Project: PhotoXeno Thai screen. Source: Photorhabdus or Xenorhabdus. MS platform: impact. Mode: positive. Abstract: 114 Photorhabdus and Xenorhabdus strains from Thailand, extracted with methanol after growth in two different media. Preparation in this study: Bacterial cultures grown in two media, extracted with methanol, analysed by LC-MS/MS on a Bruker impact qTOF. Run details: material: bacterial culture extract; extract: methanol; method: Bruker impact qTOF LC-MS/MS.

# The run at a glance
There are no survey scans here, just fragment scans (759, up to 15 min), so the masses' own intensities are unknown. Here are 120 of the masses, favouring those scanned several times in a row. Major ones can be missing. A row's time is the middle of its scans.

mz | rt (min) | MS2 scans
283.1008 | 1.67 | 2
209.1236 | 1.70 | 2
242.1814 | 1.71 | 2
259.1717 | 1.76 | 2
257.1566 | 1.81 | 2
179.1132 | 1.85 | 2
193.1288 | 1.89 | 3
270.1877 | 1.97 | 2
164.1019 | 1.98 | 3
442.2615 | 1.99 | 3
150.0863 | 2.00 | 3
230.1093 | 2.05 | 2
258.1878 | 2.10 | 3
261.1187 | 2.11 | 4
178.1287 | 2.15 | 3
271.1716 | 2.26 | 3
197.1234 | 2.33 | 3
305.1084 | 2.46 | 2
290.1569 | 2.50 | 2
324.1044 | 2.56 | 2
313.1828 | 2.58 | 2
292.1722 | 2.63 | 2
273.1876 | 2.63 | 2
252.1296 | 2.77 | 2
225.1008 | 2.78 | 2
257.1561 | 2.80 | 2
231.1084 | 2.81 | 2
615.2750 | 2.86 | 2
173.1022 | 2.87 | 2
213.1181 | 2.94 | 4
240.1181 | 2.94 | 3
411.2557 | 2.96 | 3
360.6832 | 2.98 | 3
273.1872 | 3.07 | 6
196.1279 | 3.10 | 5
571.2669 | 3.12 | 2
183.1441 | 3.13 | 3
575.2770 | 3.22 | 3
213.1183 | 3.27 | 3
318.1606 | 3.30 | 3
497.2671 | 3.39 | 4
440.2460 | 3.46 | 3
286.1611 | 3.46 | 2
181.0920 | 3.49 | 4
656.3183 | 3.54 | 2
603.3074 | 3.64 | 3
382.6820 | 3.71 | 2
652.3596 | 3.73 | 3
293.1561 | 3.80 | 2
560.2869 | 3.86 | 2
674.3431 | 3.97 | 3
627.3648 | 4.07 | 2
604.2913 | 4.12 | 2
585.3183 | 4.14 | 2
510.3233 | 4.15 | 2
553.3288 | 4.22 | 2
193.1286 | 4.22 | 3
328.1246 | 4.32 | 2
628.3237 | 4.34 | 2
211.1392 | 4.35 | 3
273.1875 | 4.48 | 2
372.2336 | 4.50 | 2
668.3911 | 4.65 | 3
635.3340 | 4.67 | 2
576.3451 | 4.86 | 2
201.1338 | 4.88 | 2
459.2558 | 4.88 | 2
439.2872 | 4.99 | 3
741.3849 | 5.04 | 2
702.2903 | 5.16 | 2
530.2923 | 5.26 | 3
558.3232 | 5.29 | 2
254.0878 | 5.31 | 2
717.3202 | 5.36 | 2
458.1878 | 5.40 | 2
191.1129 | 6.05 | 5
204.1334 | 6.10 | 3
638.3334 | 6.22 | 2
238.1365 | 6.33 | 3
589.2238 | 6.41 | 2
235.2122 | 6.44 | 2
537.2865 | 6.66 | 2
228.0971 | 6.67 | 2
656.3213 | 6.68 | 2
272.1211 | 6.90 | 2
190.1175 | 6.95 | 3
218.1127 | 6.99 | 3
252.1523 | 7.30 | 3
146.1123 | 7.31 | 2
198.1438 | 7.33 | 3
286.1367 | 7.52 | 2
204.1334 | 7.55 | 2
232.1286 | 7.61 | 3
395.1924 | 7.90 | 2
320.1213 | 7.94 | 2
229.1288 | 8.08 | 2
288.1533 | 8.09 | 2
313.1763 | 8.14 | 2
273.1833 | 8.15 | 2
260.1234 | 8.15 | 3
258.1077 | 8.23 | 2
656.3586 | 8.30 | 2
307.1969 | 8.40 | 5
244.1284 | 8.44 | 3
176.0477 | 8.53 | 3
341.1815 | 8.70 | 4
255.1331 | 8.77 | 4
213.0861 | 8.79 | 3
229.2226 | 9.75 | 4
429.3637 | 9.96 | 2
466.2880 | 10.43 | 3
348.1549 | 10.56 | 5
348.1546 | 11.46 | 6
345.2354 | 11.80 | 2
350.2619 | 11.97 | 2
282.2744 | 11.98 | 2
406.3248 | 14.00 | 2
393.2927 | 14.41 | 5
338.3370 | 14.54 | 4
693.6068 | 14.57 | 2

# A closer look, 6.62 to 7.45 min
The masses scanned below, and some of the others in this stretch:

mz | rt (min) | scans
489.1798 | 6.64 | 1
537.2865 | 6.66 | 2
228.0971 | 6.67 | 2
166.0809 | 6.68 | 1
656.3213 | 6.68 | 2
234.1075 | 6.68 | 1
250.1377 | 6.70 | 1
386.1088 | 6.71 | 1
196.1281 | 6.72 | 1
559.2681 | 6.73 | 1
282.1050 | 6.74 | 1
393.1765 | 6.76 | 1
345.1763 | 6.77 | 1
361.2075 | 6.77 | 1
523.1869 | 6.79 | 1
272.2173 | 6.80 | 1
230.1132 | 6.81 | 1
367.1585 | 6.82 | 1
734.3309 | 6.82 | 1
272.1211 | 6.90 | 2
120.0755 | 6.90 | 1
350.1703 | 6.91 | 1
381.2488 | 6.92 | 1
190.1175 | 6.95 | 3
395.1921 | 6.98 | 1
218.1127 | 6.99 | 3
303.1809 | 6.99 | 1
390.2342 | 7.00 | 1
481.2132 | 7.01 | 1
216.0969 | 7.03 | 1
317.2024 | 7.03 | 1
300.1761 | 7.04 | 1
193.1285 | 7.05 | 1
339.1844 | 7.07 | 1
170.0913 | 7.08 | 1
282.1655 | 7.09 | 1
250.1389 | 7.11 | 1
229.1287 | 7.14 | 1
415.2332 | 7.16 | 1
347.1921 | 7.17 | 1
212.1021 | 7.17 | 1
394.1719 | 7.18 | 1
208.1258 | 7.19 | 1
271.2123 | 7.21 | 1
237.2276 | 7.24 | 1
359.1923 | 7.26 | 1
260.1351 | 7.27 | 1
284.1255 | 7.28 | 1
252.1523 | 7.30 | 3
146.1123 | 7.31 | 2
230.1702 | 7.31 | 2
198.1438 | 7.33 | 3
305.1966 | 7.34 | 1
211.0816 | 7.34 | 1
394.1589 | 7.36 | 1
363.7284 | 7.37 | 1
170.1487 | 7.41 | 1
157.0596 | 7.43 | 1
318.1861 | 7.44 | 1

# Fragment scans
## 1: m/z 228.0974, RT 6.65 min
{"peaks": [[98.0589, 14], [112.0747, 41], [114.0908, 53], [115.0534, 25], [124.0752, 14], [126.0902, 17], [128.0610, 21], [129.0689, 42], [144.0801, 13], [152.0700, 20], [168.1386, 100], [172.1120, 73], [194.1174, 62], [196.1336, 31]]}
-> No confident formula. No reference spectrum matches.

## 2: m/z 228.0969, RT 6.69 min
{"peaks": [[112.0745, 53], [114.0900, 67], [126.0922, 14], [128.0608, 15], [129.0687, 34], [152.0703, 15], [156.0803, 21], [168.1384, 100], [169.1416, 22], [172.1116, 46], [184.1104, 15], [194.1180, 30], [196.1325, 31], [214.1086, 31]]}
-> Low-mass fragments fit 126.0922 C7H12NO+. No confident formula. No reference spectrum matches.

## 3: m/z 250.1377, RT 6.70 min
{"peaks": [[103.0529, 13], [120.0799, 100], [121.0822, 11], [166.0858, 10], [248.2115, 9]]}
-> Candidate ion formulas, none certain: C9H20N3O5+, score 0.16. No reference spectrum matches.

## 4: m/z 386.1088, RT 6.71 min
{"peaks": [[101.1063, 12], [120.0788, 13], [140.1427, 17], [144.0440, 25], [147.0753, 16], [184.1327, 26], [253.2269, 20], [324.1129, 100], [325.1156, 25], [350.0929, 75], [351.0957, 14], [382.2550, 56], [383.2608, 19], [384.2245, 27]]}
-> Best ion formula, uncertain: C22H16N3O4+.

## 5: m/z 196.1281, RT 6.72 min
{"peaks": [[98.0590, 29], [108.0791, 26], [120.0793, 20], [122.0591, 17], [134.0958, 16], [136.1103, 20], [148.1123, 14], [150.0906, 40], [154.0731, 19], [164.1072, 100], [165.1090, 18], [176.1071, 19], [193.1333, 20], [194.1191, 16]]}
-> No confident formula. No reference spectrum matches.

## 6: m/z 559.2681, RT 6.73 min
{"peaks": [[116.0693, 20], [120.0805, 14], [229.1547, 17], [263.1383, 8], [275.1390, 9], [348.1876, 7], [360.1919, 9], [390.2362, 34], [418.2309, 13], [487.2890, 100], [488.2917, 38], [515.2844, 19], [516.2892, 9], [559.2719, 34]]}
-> Low-mass fragments fit 116.0693 C5H10NO2+. No confident formula. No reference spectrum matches.

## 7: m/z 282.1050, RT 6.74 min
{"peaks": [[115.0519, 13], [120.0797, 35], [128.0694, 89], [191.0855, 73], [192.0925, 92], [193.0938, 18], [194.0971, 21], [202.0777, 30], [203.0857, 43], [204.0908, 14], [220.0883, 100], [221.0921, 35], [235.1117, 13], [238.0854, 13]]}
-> Likely calcium adduct ion: CaC12H22N2OS+.

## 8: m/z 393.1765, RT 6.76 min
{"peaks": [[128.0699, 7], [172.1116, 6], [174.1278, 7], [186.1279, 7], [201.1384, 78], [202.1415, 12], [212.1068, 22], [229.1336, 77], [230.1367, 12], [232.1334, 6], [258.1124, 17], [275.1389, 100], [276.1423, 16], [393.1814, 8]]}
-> Best ion formula, uncertain: C23H25N2O4+.
Assigned peaks: 393.1814 = C23H25N2O4+ precursor | 258.1124 = C15H16NO3+ | 232.1334 = C14H18NO2+ | 229.1336 = C14H17N2O+ | 212.1068 = C14H14NO+ | 201.1384 = C13H17N2+ | 186.1279 = C13H16N+ | 174.1278 = C12H16N+ | 172.1116 = C12H14N+ | 128.0699 = C6H10NO2+

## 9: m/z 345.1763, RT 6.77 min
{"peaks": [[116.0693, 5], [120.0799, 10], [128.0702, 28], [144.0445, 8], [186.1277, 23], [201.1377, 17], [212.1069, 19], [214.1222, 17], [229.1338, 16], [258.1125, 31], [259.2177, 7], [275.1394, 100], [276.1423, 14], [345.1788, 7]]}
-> Best ion formula, uncertain: C19H25N2O4+.
Assigned peaks: 345.1788 = C19H25N2O4+ precursor | 275.1394 = C15H19N2O3+ loss of C4H6O | 258.1125 = C15H16NO3+ loss of C4H9NO | 229.1338 = C14H17N2O+ | 214.1222 = C14H16NO+ | 212.1069 = C14H14NO+ | 201.1377 = C13H17N2+ | 186.1277 = C13H16N+ | 144.0445 = C9H6NO+ | 128.0702 = C6H10NO2+ | 116.0693 = C5H10NO2+

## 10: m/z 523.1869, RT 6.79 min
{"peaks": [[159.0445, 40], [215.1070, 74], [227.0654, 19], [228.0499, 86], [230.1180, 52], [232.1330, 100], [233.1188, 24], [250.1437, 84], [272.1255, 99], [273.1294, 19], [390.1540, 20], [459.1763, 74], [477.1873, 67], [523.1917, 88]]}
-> Candidate ion formulas, none certain: C24H31N2O11+, score 0.24. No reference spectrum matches.

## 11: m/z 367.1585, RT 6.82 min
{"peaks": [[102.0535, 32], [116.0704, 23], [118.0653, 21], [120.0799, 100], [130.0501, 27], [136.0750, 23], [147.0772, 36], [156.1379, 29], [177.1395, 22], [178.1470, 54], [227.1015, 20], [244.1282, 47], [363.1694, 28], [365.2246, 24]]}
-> Low-mass fragments fit 116.0704 C5H10NO2+, 102.0535 C4H8NO2+. No confident formula. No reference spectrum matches.

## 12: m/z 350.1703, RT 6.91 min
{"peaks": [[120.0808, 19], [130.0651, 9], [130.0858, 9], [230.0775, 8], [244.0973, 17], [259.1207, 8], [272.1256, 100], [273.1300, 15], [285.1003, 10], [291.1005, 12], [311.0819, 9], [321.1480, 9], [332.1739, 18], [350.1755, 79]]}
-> Precursor loses C6H6 to 272.1256. Candidate ion formulas, none certain: C22H24NO3+, score 0.16. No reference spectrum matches.

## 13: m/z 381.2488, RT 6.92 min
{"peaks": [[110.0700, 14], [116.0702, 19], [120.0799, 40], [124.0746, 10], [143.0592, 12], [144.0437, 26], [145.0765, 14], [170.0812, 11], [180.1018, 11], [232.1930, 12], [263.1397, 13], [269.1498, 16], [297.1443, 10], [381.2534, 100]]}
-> Best ion formula, uncertain: C22H34N2NaO2+. This ion alone may not settle the call.
Assigned peaks: 381.2534 = C22H34N2NaO2+ precursor | 263.1397 = C17H20NaO+ | 180.1018 = C10H14NO2+ | 145.0765 = C9H9N2+ | 144.0437 = C9H6NO+ | 143.0592 = C9H7N2+ | 124.0746 = C7H10NO+ | 116.0702 = C5H10NO2+

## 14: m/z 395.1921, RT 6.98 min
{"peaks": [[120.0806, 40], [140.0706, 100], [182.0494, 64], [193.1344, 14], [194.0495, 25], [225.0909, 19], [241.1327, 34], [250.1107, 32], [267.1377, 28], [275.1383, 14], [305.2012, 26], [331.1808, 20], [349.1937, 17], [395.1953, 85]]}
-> Best ion formula, uncertain: C21H28N2NaO4+. This ion alone may not settle the call.
Assigned peaks: 395.1953 = C21H28N2NaO4+ precursor | 267.1377 = C18H19O2+ | 241.1327 = C15H17N2O+ | 225.0909 = C15H13O2+ | 193.1344 = C11H17N2O+ | 140.0706 = C7H10NO2+

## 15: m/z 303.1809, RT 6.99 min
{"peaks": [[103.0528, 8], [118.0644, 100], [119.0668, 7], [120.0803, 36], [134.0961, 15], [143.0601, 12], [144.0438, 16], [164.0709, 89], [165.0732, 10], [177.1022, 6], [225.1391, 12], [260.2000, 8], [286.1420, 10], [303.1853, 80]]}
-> Low-mass fragments fit 134.0961 C9H12N+. Candidate ion formulas, none certain: C16H23N4O2+, score 0.26. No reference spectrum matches.

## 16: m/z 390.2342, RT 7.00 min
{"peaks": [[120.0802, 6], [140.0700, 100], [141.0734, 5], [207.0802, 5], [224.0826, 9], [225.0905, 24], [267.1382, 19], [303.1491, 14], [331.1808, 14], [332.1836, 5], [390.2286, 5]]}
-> Best ion formula, uncertain: C21H32N3O4+. A better scan would help confirm this.
Assigned peaks: 267.1382 = C18H19O2+ | 207.0802 = C15H11O+ | 140.0700 = C7H10NO2+

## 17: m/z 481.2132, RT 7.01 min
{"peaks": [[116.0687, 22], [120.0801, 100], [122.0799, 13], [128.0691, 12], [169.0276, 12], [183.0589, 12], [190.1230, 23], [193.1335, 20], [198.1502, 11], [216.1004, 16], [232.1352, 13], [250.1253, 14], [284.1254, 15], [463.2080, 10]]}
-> Low-mass fragments fit 122.0799 C4H12NO3+, 116.0687 C5H10NO2+. No confident formula. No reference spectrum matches.

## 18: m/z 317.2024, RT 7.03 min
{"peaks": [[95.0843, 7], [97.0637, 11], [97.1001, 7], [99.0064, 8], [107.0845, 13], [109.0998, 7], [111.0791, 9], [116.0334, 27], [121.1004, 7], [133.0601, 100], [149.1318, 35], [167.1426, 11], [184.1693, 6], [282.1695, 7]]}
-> C15H29N2O5+; most likely C15H28N2O5 as [M+H]+. No structure assigned. This ion alone may not settle the call.
Assigned peaks: 282.1695 = C15H24NO4+ loss of H2O + NH3 | 184.1693 = C11H22NO+ | 167.1426 = C11H19O+ | 149.1318 = C11H17+ | 133.0601 = C4H9N2O3+ | 121.1004 = C9H13+ | 116.0334 = C4H6NO3+ | 111.0791 = C7H11O+ | 109.0998 = C8H13+ | 107.0845 = C8H11+ | 99.0064 = C4H3O3+ | 97.1001 = C7H13+ | 97.0637 = C6H9O+ | 95.0843 = C7H11+

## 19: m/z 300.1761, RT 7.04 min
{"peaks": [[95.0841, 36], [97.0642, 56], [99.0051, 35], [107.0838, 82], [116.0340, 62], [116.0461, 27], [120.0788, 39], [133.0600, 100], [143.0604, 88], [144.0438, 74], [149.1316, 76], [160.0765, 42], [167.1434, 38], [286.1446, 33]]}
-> No confident formula. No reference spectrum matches.

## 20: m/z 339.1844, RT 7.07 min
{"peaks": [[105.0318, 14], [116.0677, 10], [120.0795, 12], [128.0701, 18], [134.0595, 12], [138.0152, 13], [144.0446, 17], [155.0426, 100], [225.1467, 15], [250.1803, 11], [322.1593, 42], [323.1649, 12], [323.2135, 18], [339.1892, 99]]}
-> Comes out with scan 18, and together they fit one molecule, C15H28N2O5, as [M+H]+ there and [M+Na]+ here. The ion is then C15H28N2NaO5+.
Structure candidates for C15H28N2O5 [M+Na]+, most likely first: 3-hydroxyundecanoyl asparagine, CCCCCCCCC(O)CC(=O)NC(CC(N)=O)C(=O)O (in silico): 11% | 4-amino-2-(decoxycarbonylamino)-4-oxobutanoic acid, CCCCCCCCCCOC(=O)NC(CC(N)=O)C(=O)O: 5% | not listed: 84%
Assigned peaks: 339.1892 = C15H28N2NaO5+ precursor | 322.1593 = C15H25NNaO5+ loss of NH3 | 250.1803 = C15H24NO2+ | 144.0446 = C9H6NO+ | 138.0152 = C4H5NNaO3+ | 134.0595 = C8H8NO+ | 128.0701 = C6H10NO2+

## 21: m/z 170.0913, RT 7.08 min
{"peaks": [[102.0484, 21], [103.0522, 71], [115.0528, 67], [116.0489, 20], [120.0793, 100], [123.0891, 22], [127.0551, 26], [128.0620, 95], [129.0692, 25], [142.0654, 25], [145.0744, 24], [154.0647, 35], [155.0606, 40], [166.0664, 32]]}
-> No confident formula. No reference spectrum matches.

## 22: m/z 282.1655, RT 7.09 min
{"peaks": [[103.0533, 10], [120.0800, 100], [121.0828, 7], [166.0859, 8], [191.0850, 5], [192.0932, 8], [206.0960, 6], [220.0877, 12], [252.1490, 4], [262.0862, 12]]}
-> C13H25NNaO4+; most likely C13H25NO4 as [M+Na]+. No structure assigned. This ion alone may not settle the call.
Assigned peaks: 103.0533 = C8H7+

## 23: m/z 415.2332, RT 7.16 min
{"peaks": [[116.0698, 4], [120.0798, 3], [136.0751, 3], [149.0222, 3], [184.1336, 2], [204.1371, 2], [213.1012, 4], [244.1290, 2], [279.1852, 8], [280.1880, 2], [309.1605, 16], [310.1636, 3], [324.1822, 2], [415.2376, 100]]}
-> Low-mass fragments fit 116.0698 C5H10NO2+. No confident formula. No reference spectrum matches.

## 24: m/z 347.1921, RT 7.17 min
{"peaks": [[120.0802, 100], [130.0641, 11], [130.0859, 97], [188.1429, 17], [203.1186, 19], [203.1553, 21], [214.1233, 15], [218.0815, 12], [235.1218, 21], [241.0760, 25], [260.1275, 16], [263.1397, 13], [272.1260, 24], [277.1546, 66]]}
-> Candidate ion formulas, none certain: C19H27N2O4+, score 0.30. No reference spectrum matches.

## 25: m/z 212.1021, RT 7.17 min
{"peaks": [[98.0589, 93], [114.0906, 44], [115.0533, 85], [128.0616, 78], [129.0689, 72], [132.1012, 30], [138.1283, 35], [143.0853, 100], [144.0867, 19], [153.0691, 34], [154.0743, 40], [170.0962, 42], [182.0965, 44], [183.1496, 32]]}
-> No confident formula. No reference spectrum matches.

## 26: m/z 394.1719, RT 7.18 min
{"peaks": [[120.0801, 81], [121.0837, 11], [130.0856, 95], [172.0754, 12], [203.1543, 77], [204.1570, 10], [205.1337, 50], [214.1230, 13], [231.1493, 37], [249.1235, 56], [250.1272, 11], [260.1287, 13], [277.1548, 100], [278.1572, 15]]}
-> Candidate ion formulas, none certain: C22H24N3O4+, score 0.18. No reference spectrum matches.

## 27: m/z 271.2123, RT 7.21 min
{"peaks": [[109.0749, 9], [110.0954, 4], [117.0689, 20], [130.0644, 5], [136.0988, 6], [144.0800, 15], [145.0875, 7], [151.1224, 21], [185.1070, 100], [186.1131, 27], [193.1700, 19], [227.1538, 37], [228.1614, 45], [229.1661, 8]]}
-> Candidate ion formulas, none certain: C18H27N2+, score 0.16. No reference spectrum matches.

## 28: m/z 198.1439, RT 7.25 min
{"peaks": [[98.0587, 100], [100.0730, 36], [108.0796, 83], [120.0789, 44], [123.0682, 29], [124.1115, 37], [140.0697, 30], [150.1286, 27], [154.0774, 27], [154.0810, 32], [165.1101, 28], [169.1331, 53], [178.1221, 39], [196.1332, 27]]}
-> No confident formula. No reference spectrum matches.

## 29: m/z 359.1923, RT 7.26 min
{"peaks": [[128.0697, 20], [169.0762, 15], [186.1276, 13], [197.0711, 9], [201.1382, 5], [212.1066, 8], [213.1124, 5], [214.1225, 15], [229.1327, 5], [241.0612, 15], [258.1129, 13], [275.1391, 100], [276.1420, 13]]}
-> Candidate ion formulas, none certain: C20H27N2O4+, score 0.42. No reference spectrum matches.

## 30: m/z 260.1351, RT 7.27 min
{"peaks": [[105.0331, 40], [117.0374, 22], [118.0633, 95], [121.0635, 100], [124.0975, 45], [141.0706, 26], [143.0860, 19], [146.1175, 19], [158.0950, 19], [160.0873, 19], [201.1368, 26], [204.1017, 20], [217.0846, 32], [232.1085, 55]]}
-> Candidate ion formulas, none certain: C14H18N3O2+, score 0.09. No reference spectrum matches.

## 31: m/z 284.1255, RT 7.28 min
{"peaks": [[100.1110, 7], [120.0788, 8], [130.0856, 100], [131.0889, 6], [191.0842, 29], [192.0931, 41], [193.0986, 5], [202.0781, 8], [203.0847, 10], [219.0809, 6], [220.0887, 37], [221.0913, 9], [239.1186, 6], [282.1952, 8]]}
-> Best ion formula, uncertain: C17H18NO3+.
Assigned peaks: 219.0809 = C16H11O+ | 203.0847 = C16H11+ | 191.0842 = C15H11+ loss of C2H7NO3 | 130.0856 = C6H12NO2+

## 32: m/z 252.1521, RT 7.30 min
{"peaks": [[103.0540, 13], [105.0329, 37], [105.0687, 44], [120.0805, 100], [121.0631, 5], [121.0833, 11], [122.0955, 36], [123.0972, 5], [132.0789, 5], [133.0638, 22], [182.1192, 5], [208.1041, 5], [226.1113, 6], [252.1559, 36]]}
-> Candidate ion formulas, none certain: C13H22N3S+, score 0.18. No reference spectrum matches.

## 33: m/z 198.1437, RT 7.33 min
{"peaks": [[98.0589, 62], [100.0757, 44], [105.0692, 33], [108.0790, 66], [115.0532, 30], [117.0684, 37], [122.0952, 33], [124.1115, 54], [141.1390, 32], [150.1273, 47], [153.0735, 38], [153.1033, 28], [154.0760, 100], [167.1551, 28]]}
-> No confident formula. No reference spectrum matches.

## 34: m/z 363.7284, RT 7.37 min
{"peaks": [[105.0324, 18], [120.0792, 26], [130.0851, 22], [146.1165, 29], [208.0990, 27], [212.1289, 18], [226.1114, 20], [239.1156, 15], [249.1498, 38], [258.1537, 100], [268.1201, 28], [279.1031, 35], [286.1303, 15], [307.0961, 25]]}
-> No confident formula. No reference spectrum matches.

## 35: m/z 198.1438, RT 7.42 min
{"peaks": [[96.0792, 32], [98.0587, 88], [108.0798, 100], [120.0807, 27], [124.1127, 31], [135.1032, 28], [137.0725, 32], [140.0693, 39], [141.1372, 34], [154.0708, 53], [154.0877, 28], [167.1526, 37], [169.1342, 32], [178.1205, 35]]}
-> Low-mass fragments fit 141.1372 C8H17N2+. No confident formula. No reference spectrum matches.

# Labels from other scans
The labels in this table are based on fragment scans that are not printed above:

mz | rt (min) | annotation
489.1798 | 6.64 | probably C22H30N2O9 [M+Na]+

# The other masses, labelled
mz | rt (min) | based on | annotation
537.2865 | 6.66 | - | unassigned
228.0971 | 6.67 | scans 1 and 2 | unassigned
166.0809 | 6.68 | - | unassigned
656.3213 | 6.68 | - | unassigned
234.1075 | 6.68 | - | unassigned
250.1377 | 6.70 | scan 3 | unassigned
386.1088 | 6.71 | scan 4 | tentatively C22H16N3O4+
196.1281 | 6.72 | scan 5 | unassigned
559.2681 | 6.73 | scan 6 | unassigned
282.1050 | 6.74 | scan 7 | probably a calcium adduct ion
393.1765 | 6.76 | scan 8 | tentatively C23H25N2O4+
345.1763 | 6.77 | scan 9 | tentatively C19H25N2O4+
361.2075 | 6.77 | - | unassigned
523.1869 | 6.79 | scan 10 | unassigned
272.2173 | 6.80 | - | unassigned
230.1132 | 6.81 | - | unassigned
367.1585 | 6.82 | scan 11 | unassigned
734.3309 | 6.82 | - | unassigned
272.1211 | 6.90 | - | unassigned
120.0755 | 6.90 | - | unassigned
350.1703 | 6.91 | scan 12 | unassigned
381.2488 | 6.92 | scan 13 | tentatively C22H34N2NaO2+
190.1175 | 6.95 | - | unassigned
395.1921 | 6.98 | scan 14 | tentatively C21H28N2NaO4+
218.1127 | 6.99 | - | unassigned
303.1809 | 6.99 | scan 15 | unassigned
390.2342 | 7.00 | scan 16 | tentatively C21H32N3O4+
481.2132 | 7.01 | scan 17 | unassigned
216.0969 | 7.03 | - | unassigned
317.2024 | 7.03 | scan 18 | probably C15H28N2O5 [M+H]+
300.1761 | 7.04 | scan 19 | unassigned
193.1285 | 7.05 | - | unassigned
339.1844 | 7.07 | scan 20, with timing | probably [M+Na]+ of the molecule that gives 317.2024 (C15H28N2O5)
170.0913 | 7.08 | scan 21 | unassigned
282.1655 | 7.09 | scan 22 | probably C13H25NO4 [M+Na]+
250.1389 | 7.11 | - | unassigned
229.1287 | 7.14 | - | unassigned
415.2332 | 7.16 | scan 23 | unassigned
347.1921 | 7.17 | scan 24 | unassigned
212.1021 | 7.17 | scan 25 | unassigned
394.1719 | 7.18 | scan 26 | unassigned
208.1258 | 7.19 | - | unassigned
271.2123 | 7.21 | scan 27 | unassigned
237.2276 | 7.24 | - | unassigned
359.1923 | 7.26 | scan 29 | unassigned
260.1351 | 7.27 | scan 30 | unassigned
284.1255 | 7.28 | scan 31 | tentatively C17H18NO3+
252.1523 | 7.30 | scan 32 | unassigned
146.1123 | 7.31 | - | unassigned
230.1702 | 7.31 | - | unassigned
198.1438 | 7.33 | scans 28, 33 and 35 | unassigned
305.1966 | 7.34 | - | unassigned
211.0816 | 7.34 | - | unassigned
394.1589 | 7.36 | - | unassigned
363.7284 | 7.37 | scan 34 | unassigned
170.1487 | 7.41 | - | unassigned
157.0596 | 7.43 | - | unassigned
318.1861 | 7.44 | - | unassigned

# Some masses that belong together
- At 7.03 min, 2 masses probably come from one molecule, C15H28N2O5: 317.2024 [M+H]+ and 339.1844 [M+Na]+.